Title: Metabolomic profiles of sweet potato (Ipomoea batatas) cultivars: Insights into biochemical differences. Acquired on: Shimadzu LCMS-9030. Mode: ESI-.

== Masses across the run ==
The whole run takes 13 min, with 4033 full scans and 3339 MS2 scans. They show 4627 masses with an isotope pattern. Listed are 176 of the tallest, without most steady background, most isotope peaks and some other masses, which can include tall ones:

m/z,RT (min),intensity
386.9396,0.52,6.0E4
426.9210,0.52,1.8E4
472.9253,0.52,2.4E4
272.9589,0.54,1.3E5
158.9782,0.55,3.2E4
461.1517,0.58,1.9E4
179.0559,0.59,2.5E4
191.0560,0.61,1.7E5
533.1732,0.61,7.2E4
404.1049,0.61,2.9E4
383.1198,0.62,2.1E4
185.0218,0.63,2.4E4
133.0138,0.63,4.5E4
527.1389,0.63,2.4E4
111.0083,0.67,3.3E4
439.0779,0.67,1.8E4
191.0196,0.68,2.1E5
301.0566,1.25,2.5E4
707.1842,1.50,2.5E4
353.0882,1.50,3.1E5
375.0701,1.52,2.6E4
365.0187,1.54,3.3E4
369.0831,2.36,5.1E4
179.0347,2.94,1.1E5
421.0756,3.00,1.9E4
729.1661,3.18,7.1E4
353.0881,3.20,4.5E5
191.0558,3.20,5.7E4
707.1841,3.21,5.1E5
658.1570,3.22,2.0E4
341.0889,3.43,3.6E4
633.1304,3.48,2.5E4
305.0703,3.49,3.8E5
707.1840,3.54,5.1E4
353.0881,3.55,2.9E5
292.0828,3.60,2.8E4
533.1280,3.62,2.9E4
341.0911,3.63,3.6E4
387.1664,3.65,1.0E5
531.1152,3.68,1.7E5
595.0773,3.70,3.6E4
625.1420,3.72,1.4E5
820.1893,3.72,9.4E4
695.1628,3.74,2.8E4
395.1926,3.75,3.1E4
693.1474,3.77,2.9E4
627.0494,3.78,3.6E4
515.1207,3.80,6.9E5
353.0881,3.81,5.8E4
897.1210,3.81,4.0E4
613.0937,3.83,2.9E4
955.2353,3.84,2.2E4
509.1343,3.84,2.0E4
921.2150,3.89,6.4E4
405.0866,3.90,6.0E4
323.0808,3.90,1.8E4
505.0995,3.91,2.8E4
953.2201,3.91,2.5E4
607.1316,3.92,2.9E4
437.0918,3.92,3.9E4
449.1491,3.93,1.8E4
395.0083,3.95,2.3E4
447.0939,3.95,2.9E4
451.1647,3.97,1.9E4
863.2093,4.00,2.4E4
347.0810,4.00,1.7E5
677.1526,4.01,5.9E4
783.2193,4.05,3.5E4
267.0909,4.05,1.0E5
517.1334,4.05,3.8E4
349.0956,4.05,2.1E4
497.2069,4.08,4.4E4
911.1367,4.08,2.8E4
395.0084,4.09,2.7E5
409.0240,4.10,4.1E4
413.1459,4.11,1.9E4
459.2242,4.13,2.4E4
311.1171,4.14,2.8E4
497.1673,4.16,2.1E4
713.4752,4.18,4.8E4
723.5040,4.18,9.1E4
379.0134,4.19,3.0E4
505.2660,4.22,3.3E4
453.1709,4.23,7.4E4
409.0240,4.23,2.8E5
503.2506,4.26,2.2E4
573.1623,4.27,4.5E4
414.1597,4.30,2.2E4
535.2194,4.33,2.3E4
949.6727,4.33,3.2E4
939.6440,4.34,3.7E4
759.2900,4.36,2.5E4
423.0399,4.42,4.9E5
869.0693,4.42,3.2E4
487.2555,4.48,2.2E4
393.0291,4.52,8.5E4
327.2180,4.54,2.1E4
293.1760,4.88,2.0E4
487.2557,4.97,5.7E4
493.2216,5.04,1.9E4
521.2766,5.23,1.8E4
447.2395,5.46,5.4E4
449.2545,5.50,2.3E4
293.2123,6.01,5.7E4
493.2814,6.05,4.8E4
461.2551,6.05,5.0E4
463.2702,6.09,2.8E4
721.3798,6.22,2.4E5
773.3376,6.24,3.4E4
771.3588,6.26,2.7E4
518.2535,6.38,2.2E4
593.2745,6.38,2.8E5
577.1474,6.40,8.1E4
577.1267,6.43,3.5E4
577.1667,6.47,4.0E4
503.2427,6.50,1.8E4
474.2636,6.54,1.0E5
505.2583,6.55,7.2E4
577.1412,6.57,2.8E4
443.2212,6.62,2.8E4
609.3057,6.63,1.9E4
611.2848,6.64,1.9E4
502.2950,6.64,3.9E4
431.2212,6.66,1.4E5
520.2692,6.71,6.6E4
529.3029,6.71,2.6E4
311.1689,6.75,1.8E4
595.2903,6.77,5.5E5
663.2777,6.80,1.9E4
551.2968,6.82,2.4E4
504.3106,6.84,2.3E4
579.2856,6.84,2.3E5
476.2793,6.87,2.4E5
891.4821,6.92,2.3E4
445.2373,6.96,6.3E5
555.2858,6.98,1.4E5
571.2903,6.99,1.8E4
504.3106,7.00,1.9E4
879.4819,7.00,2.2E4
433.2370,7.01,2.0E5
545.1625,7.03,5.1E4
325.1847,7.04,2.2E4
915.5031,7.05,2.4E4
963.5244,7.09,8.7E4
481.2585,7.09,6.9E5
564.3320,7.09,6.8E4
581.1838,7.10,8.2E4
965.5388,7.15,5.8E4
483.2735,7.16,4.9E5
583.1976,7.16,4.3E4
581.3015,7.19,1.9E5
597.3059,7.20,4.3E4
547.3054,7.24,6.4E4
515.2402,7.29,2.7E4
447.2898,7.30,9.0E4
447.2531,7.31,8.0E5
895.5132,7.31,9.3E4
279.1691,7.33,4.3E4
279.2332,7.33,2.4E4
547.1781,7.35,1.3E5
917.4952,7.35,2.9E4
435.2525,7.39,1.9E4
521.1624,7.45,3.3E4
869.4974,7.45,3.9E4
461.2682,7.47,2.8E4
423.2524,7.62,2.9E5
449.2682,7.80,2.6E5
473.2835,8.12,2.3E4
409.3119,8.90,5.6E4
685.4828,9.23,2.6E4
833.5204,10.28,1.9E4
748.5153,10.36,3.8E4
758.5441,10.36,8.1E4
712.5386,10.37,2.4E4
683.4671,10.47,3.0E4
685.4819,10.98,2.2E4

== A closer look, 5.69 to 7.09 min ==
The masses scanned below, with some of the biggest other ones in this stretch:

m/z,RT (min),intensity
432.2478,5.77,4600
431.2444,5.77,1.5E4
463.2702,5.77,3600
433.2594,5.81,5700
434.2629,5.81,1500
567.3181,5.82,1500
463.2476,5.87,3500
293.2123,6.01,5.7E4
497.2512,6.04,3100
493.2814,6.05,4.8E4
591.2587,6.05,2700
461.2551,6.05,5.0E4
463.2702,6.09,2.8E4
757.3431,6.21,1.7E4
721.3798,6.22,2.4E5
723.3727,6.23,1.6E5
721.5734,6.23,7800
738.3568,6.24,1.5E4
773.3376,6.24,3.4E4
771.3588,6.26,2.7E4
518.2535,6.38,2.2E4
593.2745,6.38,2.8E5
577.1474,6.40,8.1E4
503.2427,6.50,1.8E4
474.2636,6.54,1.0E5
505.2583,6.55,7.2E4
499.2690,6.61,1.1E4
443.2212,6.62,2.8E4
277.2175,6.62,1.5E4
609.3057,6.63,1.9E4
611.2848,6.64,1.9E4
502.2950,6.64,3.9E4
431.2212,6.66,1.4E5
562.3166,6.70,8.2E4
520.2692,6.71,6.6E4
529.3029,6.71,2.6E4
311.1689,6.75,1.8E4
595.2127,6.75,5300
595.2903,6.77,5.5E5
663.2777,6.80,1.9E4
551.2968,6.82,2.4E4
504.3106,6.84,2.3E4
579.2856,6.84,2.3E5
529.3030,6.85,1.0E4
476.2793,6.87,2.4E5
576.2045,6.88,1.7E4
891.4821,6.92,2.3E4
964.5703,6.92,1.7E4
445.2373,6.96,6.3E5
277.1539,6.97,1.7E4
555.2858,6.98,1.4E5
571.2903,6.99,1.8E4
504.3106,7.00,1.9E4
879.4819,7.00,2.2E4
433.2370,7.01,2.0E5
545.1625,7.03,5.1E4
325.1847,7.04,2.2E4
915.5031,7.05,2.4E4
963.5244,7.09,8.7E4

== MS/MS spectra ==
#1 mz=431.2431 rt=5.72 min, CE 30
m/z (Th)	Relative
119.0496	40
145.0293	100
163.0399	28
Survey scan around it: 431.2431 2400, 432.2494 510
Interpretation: Best ion formula, uncertain: C25H35O6-.
Peak formulas, by exact mass:
119.0496 C8H7O-
145.0293 C9H5O2-
163.0399 C9H7O3-

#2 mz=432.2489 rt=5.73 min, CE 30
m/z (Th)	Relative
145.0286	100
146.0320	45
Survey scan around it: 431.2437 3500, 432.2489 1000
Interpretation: The ion is C25H35O6-. The selected precursor is its M+1 isotope peak.

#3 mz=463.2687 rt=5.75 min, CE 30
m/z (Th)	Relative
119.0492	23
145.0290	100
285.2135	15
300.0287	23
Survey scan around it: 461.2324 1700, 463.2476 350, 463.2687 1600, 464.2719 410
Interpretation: Best ion formula, uncertain: C26H39O7-. This scan alone may not settle the call.
Peak formulas, by exact mass:
145.0290 C9H5O2-

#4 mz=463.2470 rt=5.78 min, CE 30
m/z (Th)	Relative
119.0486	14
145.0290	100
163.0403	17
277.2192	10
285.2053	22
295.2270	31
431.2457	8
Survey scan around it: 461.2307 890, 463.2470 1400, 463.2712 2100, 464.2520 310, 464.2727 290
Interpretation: Unassigned. The spectrum may be mixed.

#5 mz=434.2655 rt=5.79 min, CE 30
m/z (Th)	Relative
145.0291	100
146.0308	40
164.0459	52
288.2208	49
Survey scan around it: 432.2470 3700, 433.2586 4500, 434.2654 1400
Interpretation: Best ion formula, uncertain: C25H37O6-. The selected precursor is its M+1 isotope peak.

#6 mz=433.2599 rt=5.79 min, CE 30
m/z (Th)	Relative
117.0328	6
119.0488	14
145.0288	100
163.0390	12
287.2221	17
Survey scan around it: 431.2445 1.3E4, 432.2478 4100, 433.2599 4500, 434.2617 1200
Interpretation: Likely formula C25H38O6 ([M-H]-, ion C25H37O6-).
Peak formulas, by exact mass:
145.0288 C9H5O2-
287.2221 C16H31O4-
Structure candidates for C25H38O6 [M-H]-, most likely first:
O=C(O)CCCCCCCC(O)CCCCCCCOC(=O)C=Cc1ccc(O)cc1 (in silico): 4%
O=C(O)CCCCCCCCC(O)CCCCCCOC(=O)C=Cc1ccc(O)cc1 (in silico): 4%
O=C(O)CCCCCCCCC(CCCCCCO)OC(=O)C=Cc1ccc(O)cc1 (in silico): 3%
other: 89%

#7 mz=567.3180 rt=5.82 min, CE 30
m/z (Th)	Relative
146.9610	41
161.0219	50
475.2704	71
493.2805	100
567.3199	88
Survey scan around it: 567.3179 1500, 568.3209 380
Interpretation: The ion is C30H47O10-.
Peak formulas, by exact mass:
475.2704 C27H39O7- loss of C3H8O3
493.2805 C27H41O8- loss of C3H6O2
567.3199 precursor

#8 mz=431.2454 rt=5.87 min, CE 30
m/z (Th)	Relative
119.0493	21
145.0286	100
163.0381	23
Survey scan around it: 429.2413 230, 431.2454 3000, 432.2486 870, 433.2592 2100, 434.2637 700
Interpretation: The ion is C25H35O6-. This scan alone may not settle the call.
Peak formulas, by exact mass:
119.0493 C8H7O-
145.0286 C9H5O2-

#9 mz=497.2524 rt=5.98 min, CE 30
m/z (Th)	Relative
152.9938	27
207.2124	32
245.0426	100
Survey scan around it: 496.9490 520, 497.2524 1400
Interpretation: Best ion formula, uncertain: C22H42O10P-.
Peak formulas, by exact mass:
207.2124 C15H27-
245.0426 C6H14O8P-

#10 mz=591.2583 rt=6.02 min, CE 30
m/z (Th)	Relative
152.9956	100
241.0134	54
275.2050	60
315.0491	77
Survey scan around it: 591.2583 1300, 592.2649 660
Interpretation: The ion is C27H44O12P-. Class: Glycerophospholipids.
Peak formulas, by exact mass:
152.9956 C3H6O5P-
315.0491 C9H16O10P-

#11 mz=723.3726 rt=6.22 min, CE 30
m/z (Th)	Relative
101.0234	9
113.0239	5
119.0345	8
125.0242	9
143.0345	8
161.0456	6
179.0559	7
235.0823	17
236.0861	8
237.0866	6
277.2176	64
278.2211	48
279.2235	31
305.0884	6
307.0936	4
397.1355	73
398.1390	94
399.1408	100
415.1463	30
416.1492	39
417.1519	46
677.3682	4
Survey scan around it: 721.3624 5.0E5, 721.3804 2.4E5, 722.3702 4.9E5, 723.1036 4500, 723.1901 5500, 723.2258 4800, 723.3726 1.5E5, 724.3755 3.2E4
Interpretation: Best ion formula, uncertain: C45H48N5O4-. The selected precursor is its M+1 isotope peak.

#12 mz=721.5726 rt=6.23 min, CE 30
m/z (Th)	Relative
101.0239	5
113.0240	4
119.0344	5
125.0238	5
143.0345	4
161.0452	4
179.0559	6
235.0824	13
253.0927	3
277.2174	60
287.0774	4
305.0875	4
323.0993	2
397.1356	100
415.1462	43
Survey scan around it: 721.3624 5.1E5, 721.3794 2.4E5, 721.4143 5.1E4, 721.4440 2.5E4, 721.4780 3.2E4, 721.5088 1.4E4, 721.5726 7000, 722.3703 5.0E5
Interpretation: Likely multiply charged ion. This ion alone may not settle the call. The spectrum may be mixed.

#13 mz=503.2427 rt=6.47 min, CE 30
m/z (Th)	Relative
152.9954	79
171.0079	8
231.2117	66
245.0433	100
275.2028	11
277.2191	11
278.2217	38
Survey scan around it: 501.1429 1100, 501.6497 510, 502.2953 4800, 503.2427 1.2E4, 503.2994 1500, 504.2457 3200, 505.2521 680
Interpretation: LPG 18:4, C24H41O9P, [M-H]-; lysophosphatidylglycerol by its class-specific fragments. Double-bond position and branching are not determined.
Peak formulas, by exact mass:
152.9954 C3H6O5P-
231.2117 C17H27-
245.0433 C6H14O8P-
275.2028 C18H27O2-

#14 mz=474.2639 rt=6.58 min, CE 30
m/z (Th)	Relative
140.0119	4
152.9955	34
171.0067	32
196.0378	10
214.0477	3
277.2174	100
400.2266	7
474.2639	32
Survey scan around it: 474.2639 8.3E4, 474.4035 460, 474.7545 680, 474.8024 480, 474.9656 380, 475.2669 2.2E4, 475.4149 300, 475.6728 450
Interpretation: Lipid: LPE 18:3 (C23H42NO7P, [M-H]-). Double-bond position and branching are not determined.
Peak formulas, by exact mass:
140.0119 C2H7NO4P-
152.9955 C3H6O5P-
171.0067 C3H8O6P-
196.0378 C5H11NO5P-
277.2174 C18H29O2-
400.2266 C20H35NO5P- loss of C3H6O2
474.2639 precursor

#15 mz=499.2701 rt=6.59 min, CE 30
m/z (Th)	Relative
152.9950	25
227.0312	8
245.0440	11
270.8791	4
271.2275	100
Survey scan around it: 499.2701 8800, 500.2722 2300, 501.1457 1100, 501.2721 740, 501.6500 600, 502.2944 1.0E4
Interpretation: Tentatively CCCCCCCCCCCCCCCC(=O)OCC(COP(=O)(O)OCC(O)CO)OO or a related isomer (C22H45O10P, [M-H]-).
Peak formulas, by exact mass:
152.9950 C3H6O5P-
245.0440 C6H14O8P-
271.2275 C16H31O3-

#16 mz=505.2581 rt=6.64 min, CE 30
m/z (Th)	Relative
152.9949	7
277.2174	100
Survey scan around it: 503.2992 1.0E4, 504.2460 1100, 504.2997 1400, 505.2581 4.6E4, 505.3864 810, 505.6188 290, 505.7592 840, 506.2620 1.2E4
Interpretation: lysophosphatidylglycerol; LPG 18:3; C24H43O9P; [M-H]-.
Peak formulas, by exact mass:
152.9949 C3H6O5P-
277.2174 C18H29O2-

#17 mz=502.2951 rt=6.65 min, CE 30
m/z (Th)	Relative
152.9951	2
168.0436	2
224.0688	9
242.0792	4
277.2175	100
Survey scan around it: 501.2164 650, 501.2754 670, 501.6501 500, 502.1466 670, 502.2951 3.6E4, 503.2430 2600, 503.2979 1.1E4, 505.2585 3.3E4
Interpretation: Likely formula C25H46NO7P ([M-H]-, ion C25H45NO7P-).
Peak formulas, by exact mass:
224.0688 C7H15NO5P-
277.2175 C18H29O2-
Structure candidates for C25H46NO7P [M-H]-, most likely first:
CCC=CCC=CCC=CCCCCCCCC(=O)OCC(O)COP(=O)(O)OCCN(C)C: 43%
other: 57%

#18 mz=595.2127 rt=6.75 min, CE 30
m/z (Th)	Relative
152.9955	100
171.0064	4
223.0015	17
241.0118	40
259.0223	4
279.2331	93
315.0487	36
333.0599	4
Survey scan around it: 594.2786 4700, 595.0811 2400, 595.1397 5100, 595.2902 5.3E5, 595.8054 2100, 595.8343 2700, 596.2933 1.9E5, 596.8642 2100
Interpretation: Ranked ion formulas (unconfirmed): C20H40N2O16P-, score 0.09. The spectrum may be mixed.

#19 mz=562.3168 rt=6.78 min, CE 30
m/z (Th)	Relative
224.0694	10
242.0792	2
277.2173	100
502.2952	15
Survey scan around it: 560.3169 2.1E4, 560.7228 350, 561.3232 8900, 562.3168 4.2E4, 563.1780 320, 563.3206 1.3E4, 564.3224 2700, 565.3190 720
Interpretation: LPC 18:3, C26H48NO7P, [M+HCOO]-; lysophosphatidylcholine by its class-specific fragments.
Peak formulas, by exact mass:
224.0694 C7H15NO5P-
277.2173 C18H29O2-
502.2952 C25H45NO7P- loss of C2H4O2

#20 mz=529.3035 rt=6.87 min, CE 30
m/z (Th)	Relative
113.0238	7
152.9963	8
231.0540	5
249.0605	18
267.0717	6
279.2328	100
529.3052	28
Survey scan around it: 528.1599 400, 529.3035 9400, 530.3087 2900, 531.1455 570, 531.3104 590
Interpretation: Likely formula C27H46O10 ([M-H]-, ion C27H45O10-).
Peak formulas, by exact mass:
113.0238 C5H5O3-
249.0605 C9H13O8-
267.0717 C9H15O9-
279.2328 C18H31O2-
529.3052 precursor
Structure candidates for C27H46O10 [M-H]-, most likely first:
CCCCCC=CCC=CCCCCCCCC(=O)OCC(O)COC1OC(C(=O)O)C(O)C(O)C1O: 16%
other: 84%

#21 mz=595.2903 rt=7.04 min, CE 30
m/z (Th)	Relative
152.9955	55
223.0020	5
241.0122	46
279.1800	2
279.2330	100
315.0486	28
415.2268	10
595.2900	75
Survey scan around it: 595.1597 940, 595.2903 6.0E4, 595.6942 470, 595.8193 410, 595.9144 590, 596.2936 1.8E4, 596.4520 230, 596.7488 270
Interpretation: Lipid: LPI 18:2 (C27H49O12P, [M-H]-). The chain is known only by its carbons and double bonds.
Peak formulas, by exact mass:
152.9955 C3H6O5P-
223.0020 C6H8O7P-
241.0122 C6H10O8P-
279.2330 C18H31O2-
315.0486 C9H16O10P-
415.2268 C21H36O6P-
595.2900 precursor

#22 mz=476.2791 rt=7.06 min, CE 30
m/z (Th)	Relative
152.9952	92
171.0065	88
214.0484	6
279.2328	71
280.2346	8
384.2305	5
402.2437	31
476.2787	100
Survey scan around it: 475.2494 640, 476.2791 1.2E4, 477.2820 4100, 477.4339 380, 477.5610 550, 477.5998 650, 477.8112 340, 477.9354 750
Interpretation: Lipid: LPE 18:2 (C23H44NO7P, [M-H]-).
Peak formulas, by exact mass:
152.9952 C3H6O5P-
171.0065 C3H8O6P-
214.0484 C5H13NO6P-
279.2328 C18H31O2-
384.2305 C20H35NO4P- loss of C3H8O3
476.2787 precursor

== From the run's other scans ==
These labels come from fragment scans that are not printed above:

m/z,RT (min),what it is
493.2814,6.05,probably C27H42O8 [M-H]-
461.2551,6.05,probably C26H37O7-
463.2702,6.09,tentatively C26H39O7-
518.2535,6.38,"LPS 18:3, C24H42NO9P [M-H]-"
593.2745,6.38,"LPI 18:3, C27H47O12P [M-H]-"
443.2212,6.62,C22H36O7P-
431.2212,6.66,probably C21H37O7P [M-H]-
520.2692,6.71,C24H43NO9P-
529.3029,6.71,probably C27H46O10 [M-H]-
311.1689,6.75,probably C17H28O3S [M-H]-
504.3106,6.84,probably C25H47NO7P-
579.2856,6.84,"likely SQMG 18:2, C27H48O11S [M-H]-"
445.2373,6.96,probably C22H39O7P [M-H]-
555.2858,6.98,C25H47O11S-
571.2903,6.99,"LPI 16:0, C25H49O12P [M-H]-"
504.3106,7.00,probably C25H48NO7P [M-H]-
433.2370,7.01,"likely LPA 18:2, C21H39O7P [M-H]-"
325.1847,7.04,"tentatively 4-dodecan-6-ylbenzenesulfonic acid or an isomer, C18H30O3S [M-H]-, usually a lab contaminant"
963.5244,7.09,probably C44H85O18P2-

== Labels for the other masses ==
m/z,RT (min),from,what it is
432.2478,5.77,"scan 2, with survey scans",probably an isotope peak of 431.2444
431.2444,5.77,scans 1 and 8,tentatively C25H35O6-
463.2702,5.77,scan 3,tentatively C26H39O7-
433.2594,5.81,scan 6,probably C25H38O6 [M-H]-
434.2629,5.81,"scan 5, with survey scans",probably an isotope peak of 433.2594
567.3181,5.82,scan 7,C30H47O10-
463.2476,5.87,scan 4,unknown
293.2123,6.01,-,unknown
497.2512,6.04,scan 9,tentatively C22H42O10P-
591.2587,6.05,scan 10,C27H44O12P-
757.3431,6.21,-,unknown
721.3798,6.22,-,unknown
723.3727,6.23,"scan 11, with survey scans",probably an isotope peak of 721.3666
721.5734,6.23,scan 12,probably a multiply charged ion
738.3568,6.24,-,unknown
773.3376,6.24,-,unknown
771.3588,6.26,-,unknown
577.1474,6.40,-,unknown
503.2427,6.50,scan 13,"LPG 18:4, C24H41O9P [M-H]-"
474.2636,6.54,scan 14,"LPE 18:3, C23H42NO7P [M-H]-"
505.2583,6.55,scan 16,"LPG 18:3, C24H43O9P [M-H]-"
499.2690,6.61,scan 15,"tentatively CCCCCCCCCCCCCCCC(=O)OCC(COP(=O)(O)OCC(O)CO)OO or an isomer, C22H45O10P [M-H]-"
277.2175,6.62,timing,probably an in-source fragment of the molecule that gives 502.2950 (C25H46NO7P)
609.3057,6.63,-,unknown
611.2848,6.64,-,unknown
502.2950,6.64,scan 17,probably C25H46NO7P [M-H]-
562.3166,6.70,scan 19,"LPC 18:3, C26H48NO7P [M+HCOO]-"
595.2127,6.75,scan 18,unknown
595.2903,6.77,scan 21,"LPI 18:2, C27H49O12P [M-H]-"
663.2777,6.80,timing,probably [M-H+HCOONa]- of the molecule that gives 595.2903 (LPI 18:2)
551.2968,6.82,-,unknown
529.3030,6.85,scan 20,probably C27H46O10 [M-H]-
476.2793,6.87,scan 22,"LPE 18:2, C23H44NO7P [M-H]-"
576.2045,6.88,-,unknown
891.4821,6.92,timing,probably [2M-H]- of the molecule that gives 445.2373 (C22H39O7P)
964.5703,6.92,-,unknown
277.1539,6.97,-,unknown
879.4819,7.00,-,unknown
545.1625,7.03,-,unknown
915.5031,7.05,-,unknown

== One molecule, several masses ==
- At 6.64 min, 2 masses probably come from one molecule, C25H46NO7P: 502.2950 [M-H]- and 277.2175 fragment.
- At 6.77 min, 2 masses probably come from one molecule, LPI 18:2 (C27H49O12P): 595.2903 [M-H]- and 663.2777 [M-H+HCOONa]-.
- At 6.96 min, 2 masses probably come from one molecule, C22H39O7P: 445.2373 [M-H]- and 891.4821 [2M-H]-.